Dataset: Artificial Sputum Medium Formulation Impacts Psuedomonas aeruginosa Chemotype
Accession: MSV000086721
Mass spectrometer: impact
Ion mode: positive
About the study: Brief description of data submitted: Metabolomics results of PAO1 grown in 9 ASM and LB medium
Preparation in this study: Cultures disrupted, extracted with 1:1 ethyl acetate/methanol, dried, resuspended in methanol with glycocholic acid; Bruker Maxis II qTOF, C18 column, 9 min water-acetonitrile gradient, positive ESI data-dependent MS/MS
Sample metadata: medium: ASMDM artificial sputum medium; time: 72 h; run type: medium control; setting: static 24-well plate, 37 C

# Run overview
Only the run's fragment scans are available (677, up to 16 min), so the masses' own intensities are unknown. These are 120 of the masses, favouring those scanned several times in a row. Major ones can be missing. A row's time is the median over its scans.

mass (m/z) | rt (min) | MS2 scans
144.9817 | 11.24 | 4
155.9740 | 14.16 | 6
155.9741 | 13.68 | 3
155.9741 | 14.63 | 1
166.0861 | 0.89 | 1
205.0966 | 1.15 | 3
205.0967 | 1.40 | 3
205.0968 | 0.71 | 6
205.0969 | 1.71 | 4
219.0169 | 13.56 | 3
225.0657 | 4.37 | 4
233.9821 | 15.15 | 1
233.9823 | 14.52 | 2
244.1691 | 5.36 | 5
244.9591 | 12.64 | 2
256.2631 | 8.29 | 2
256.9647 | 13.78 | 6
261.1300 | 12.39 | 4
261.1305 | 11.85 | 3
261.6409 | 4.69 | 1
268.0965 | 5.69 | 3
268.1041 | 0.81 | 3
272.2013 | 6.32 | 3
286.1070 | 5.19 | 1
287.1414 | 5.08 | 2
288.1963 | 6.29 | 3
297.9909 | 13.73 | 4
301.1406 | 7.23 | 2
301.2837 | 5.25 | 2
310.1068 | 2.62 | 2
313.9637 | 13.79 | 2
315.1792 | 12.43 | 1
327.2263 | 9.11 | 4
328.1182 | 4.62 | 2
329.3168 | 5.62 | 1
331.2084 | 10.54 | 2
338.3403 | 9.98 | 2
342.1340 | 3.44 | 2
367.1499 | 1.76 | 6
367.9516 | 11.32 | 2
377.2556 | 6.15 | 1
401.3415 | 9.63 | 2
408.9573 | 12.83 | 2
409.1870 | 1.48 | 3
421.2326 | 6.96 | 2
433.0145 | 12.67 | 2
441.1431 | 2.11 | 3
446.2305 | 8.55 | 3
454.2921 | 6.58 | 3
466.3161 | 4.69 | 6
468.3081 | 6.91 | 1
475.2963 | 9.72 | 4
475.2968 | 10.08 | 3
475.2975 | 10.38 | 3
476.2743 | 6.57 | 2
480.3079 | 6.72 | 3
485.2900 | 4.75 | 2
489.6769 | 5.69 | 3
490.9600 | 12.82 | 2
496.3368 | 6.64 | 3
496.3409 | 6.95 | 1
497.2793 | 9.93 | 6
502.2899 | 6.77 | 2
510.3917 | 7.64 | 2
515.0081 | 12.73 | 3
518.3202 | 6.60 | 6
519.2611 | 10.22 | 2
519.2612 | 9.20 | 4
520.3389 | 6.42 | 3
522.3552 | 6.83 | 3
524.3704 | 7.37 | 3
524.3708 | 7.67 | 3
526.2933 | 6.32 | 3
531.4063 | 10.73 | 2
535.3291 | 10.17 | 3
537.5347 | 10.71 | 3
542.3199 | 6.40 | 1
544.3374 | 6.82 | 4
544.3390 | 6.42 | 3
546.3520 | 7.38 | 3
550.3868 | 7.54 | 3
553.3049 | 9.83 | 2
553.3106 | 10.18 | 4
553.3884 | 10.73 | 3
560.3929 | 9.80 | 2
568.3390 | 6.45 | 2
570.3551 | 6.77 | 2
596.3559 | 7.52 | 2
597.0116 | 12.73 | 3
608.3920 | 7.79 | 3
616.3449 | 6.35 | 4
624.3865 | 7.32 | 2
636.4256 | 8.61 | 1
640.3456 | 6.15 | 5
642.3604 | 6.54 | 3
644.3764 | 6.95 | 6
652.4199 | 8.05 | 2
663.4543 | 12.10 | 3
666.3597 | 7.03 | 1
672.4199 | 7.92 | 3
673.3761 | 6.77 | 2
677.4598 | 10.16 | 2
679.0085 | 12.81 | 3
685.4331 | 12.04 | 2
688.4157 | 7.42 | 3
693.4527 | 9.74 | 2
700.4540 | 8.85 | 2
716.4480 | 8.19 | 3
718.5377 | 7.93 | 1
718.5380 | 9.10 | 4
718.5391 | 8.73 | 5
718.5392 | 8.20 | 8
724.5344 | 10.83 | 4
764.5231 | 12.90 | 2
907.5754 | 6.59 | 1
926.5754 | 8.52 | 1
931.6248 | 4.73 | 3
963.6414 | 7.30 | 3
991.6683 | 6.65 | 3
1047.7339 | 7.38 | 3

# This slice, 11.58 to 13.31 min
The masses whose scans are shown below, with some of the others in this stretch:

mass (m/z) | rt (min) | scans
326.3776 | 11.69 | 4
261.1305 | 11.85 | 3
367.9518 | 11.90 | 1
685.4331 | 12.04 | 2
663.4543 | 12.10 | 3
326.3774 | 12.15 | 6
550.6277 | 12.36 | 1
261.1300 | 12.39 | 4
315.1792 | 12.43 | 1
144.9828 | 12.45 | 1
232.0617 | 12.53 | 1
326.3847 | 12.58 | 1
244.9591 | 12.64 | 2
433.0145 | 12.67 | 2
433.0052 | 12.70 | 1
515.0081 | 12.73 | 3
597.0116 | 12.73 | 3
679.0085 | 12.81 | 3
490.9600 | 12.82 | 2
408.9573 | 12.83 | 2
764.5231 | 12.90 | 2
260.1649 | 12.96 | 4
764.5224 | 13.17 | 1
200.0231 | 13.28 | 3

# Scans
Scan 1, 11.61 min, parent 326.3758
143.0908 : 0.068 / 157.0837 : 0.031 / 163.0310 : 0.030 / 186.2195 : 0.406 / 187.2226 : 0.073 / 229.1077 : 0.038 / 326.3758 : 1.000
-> [M]+ of C22H48N: Didecyl-dimethylammonium, CCCCCCCCCC[N+](C)(C)CCCCCCCCCC, or an isomer much like it.

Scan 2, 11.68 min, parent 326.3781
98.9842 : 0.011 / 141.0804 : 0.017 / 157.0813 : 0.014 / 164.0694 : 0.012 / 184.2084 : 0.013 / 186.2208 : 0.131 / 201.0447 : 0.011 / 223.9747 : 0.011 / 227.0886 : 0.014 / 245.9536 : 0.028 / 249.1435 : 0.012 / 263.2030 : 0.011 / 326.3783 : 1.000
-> [M]+ of C22H48N; probably Didecyl-dimethylammonium, CCCCCCCCCC[N+](C)(C)CCCCCCCCCC or a near isomer. Estimated probability 0.77. Class: Organonitrogen compounds. This scan alone may not settle the call.
Ranked candidates for C22H48N [M]+: 0.30 Didecyl-dimethylammonium, CCCCCCCCCC[N+](C)(C)CCCCCCCCCC | 0.03 decyl-dimethyl-(8-methylnonyl)azanium, CCCCCCCCCC[N+](C)(C)CCCCCCCC(C)C | 0.67 something else
Fragment ions: 326.3783 C22H48N+ (precursor) | 186.2208 C12H28N+

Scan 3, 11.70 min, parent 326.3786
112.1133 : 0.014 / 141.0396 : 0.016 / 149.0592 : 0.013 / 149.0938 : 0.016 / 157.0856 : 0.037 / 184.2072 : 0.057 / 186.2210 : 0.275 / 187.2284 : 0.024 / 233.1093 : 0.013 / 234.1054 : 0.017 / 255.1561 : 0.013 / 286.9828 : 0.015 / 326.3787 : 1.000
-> [M]+ of C22H48N; probably Didecyl-dimethylammonium, CCCCCCCCCC[N+](C)(C)CCCCCCCCCC or a near isomer. Estimated probability 0.82. Class: Organonitrogen compounds.
Ranked candidates for C22H48N [M]+: 0.45 Didecyl-dimethylammonium, CCCCCCCCCC[N+](C)(C)CCCCCCCCCC | 0.03 decyl-dimethyl-(8-methylnonyl)azanium, CCCCCCCCCC[N+](C)(C)CCCCCCCC(C)C | 0.52 something else
Fragment ions: 326.3787 C22H48N+ (precursor) | 186.2210 C12H28N+

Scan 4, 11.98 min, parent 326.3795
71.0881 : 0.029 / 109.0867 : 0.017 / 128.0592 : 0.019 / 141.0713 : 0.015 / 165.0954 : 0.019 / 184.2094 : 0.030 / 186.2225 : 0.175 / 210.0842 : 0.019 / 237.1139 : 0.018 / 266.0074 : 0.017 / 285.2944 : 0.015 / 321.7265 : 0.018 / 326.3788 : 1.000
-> Composition C22H48N+; not identified further. This scan alone may not settle the call.

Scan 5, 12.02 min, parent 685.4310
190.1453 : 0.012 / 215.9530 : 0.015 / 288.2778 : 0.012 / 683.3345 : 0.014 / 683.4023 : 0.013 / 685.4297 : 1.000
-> Ion formula probably C38H62NaO9+. This scan alone may not settle the call.

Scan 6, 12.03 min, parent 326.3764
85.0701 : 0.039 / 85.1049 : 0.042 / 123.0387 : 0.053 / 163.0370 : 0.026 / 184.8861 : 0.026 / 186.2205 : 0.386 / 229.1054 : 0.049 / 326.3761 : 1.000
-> Tentatively Didecyl-dimethylammonium, CCCCCCCCCC[N+](C)(C)CCCCCCCCCC or a related isomer (C22H48N, [M]+). Estimated probability 0.62.
Fragment ions: 326.3761 C22H48N+ (precursor) | 186.2205 C12H28N+

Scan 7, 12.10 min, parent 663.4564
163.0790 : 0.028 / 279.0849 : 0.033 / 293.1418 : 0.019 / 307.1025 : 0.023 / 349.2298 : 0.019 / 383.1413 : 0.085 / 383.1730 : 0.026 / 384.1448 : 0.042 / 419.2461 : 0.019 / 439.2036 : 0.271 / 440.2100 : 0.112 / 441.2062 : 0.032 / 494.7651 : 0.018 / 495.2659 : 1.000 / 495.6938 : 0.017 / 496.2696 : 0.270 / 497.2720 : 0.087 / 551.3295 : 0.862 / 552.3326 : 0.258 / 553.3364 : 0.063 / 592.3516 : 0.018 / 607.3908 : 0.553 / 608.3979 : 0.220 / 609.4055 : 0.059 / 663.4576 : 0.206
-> [M+H]+, C42H63O4P, c1cc(OP(=O)(Oc2ccc(C(C)(C)C)cc2C(C)(C)C)Oc2ccc(C(C)(C)C)cc2C(C)(C)C)c(C(C)(C)C)cc1C(C)(C)C, Tris(2,4-di-tert-butylphenyl)phosphate [level 2].
Fragment ions: 663.4576 C42H64O4P+ (precursor) | 608.3979 C38H57O4P+• | 607.3908 C38H56O4P+ loss of C4H8 | 551.3295 C34H48O4P+ | 495.2659 C30H40O4P+ | 439.2036 C26H32O4P+ | 383.1413 C22H24O4P+

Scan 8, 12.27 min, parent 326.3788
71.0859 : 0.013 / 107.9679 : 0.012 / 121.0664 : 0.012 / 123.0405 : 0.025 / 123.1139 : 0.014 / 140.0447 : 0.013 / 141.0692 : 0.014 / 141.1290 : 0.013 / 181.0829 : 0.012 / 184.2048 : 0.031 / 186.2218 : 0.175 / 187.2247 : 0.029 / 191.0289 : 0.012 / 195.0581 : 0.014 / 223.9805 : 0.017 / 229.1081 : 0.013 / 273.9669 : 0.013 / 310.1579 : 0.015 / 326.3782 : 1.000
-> Tentatively Didecyl-dimethylammonium, CCCCCCCCCC[N+](C)(C)CCCCCCCCCC or a related isomer (C22H48N, [M]+). Estimated probability 0.58.
Ranked candidates for C22H48N [M]+: 0.34 Didecyl-dimethylammonium, CCCCCCCCCC[N+](C)(C)CCCCCCCCCC | 0.03 decyl-dimethyl-(8-methylnonyl)azanium, CCCCCCCCCC[N+](C)(C)CCCCCCCC(C)C | 0.63 something else
Fragment ions: 326.3782 C22H48N+ (precursor) | 186.2218 C12H28N+ | 184.2048 C12H26N+ | 71.0859 C5H11+

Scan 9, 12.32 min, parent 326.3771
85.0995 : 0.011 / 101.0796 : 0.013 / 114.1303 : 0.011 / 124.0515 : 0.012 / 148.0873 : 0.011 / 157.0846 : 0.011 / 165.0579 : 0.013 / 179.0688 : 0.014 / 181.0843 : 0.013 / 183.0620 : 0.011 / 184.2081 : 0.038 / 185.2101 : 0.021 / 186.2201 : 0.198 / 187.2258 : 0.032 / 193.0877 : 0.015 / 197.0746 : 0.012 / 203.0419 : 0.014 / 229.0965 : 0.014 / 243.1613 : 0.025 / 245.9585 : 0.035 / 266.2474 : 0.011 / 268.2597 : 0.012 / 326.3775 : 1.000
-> Tentatively Didecyl-dimethylammonium, CCCCCCCCCC[N+](C)(C)CCCCCCCCCC or a related isomer (C22H48N, [M]+). Estimated probability 0.64.
Ranked candidates for C22H48N [M]+: 0.45 Didecyl-dimethylammonium, CCCCCCCCCC[N+](C)(C)CCCCCCCCCC | 0.55 something else
Fragment ions: 326.3775 C22H48N+ (precursor) | 186.2201 C12H28N+

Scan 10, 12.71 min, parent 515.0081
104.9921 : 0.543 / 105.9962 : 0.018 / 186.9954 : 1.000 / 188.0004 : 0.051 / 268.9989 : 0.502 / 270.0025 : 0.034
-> Likely salt cluster ion: C12H18O12Na7+. Estimated probability 0.65.

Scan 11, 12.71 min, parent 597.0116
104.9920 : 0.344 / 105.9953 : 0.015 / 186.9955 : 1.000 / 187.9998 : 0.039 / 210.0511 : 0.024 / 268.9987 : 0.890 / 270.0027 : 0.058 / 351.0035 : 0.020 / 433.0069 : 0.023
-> Likely salt cluster ion: C14H21O14Na8+. Estimated probability 0.94.

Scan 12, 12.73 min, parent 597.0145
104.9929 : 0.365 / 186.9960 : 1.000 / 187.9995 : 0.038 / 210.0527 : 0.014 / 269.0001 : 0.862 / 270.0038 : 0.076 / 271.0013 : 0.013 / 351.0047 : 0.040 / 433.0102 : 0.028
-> Likely salt cluster ion: C14H21O14Na8+. Estimated probability 0.94.

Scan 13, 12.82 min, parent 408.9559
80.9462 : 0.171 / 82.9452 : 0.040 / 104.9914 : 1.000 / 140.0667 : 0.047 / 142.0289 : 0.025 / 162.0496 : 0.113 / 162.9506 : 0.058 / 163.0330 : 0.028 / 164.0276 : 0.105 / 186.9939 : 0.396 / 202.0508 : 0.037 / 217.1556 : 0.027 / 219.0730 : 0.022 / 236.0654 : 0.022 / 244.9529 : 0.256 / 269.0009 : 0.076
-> Likely salt cluster ion: C8H12O8ClNa6+. Estimated probability 0.94.

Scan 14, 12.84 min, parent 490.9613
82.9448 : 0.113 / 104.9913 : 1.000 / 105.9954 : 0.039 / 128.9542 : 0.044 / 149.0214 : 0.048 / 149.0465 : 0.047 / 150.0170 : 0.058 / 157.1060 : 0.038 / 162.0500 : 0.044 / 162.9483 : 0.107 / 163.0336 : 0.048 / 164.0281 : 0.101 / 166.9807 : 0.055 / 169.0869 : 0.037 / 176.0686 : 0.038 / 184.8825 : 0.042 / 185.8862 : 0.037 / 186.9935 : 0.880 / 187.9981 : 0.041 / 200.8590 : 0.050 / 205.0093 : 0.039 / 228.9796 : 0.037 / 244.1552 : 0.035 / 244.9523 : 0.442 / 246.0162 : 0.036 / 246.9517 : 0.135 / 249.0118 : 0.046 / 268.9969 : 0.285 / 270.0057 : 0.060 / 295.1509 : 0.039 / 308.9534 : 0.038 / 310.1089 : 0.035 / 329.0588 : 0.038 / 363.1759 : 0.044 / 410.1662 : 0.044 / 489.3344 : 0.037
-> Likely salt cluster ion: C10H15O10ClNa7+. Estimated probability 0.60.

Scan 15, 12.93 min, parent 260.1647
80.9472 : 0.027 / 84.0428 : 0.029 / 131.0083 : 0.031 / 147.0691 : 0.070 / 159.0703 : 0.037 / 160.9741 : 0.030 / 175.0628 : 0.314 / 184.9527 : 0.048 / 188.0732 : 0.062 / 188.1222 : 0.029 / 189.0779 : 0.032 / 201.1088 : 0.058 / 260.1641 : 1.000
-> Tentatively 2-heptyl-3-hydroxy-4(1H)-Quinolone, CCCCCCCc1nc2ccccc2c(O)c1O (C16H21NO2, [M+H]+). This scan alone may not settle the call. Estimated probability 0.60.
Ranked candidates for C16H21NO2 [M+H]+: 0.60 2-heptyl-3-hydroxy-4(1H)-Quinolone, CCCCCCCc1nc2ccccc2c(O)c1O | 0.40 something else
Fragment ions: 260.1641 C16H22NO2+ (precursor) | 189.0779 C11H11NO2+• | 175.0628 C10H9NO2+•

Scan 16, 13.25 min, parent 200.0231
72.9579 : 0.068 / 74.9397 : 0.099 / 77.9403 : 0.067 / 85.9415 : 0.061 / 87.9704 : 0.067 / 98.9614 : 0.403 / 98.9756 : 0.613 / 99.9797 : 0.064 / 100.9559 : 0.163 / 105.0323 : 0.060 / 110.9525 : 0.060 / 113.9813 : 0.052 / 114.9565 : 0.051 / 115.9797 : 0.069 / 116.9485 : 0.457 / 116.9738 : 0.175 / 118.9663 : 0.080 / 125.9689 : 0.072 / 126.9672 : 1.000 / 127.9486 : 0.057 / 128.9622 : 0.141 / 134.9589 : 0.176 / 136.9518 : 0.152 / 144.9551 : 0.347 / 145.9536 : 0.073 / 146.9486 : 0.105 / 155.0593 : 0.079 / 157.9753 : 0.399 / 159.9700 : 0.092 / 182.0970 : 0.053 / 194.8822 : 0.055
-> Likely inorganic or metal-containing ion. Estimated probability 0.80.

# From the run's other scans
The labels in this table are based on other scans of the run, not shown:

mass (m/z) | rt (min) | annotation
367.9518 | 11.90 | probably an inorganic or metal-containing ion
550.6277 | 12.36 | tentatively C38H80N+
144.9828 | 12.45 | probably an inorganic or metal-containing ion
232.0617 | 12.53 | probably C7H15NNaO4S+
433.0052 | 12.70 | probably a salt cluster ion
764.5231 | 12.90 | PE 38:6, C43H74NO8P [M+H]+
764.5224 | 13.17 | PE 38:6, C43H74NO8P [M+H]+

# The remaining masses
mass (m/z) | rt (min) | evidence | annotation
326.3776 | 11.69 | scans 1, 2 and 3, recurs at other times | likely Didecyl-dimethylammonium or an isomer, C22H48N [M]+, usually a lab contaminant (perhaps background, or a peak's tail)
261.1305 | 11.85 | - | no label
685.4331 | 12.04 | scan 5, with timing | tentatively C38H62NaO9+, though it may just be [M+Na]+ of the molecule that gives 663.4543 (putatively Tris(2,4-di-tert-butylphenyl)phosphate), usually a lab contaminant
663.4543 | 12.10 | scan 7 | putatively Tris(2,4-di-tert-butylphenyl)phosphate, C42H63O4P [M+H]+, usually a lab contaminant
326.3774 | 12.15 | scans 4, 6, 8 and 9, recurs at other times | tentatively Didecyl-dimethylammonium or an isomer, C22H48N [M]+, usually a lab contaminant (perhaps background, or a peak's tail)
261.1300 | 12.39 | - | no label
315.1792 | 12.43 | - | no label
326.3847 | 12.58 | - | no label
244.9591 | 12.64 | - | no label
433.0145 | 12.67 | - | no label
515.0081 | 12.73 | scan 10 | probably a salt cluster ion
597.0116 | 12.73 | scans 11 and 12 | probably a salt cluster ion
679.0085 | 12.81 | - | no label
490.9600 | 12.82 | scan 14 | probably a salt cluster ion
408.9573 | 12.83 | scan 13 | probably a salt cluster ion
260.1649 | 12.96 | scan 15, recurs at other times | tentatively 2-heptyl-3-hydroxy-4(1H)-Quinolone, C16H21NO2 [M+H]+ (perhaps background, or a peak's tail)
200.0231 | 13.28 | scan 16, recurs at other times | probably an inorganic or metal-containing ion (perhaps background, or a peak's tail)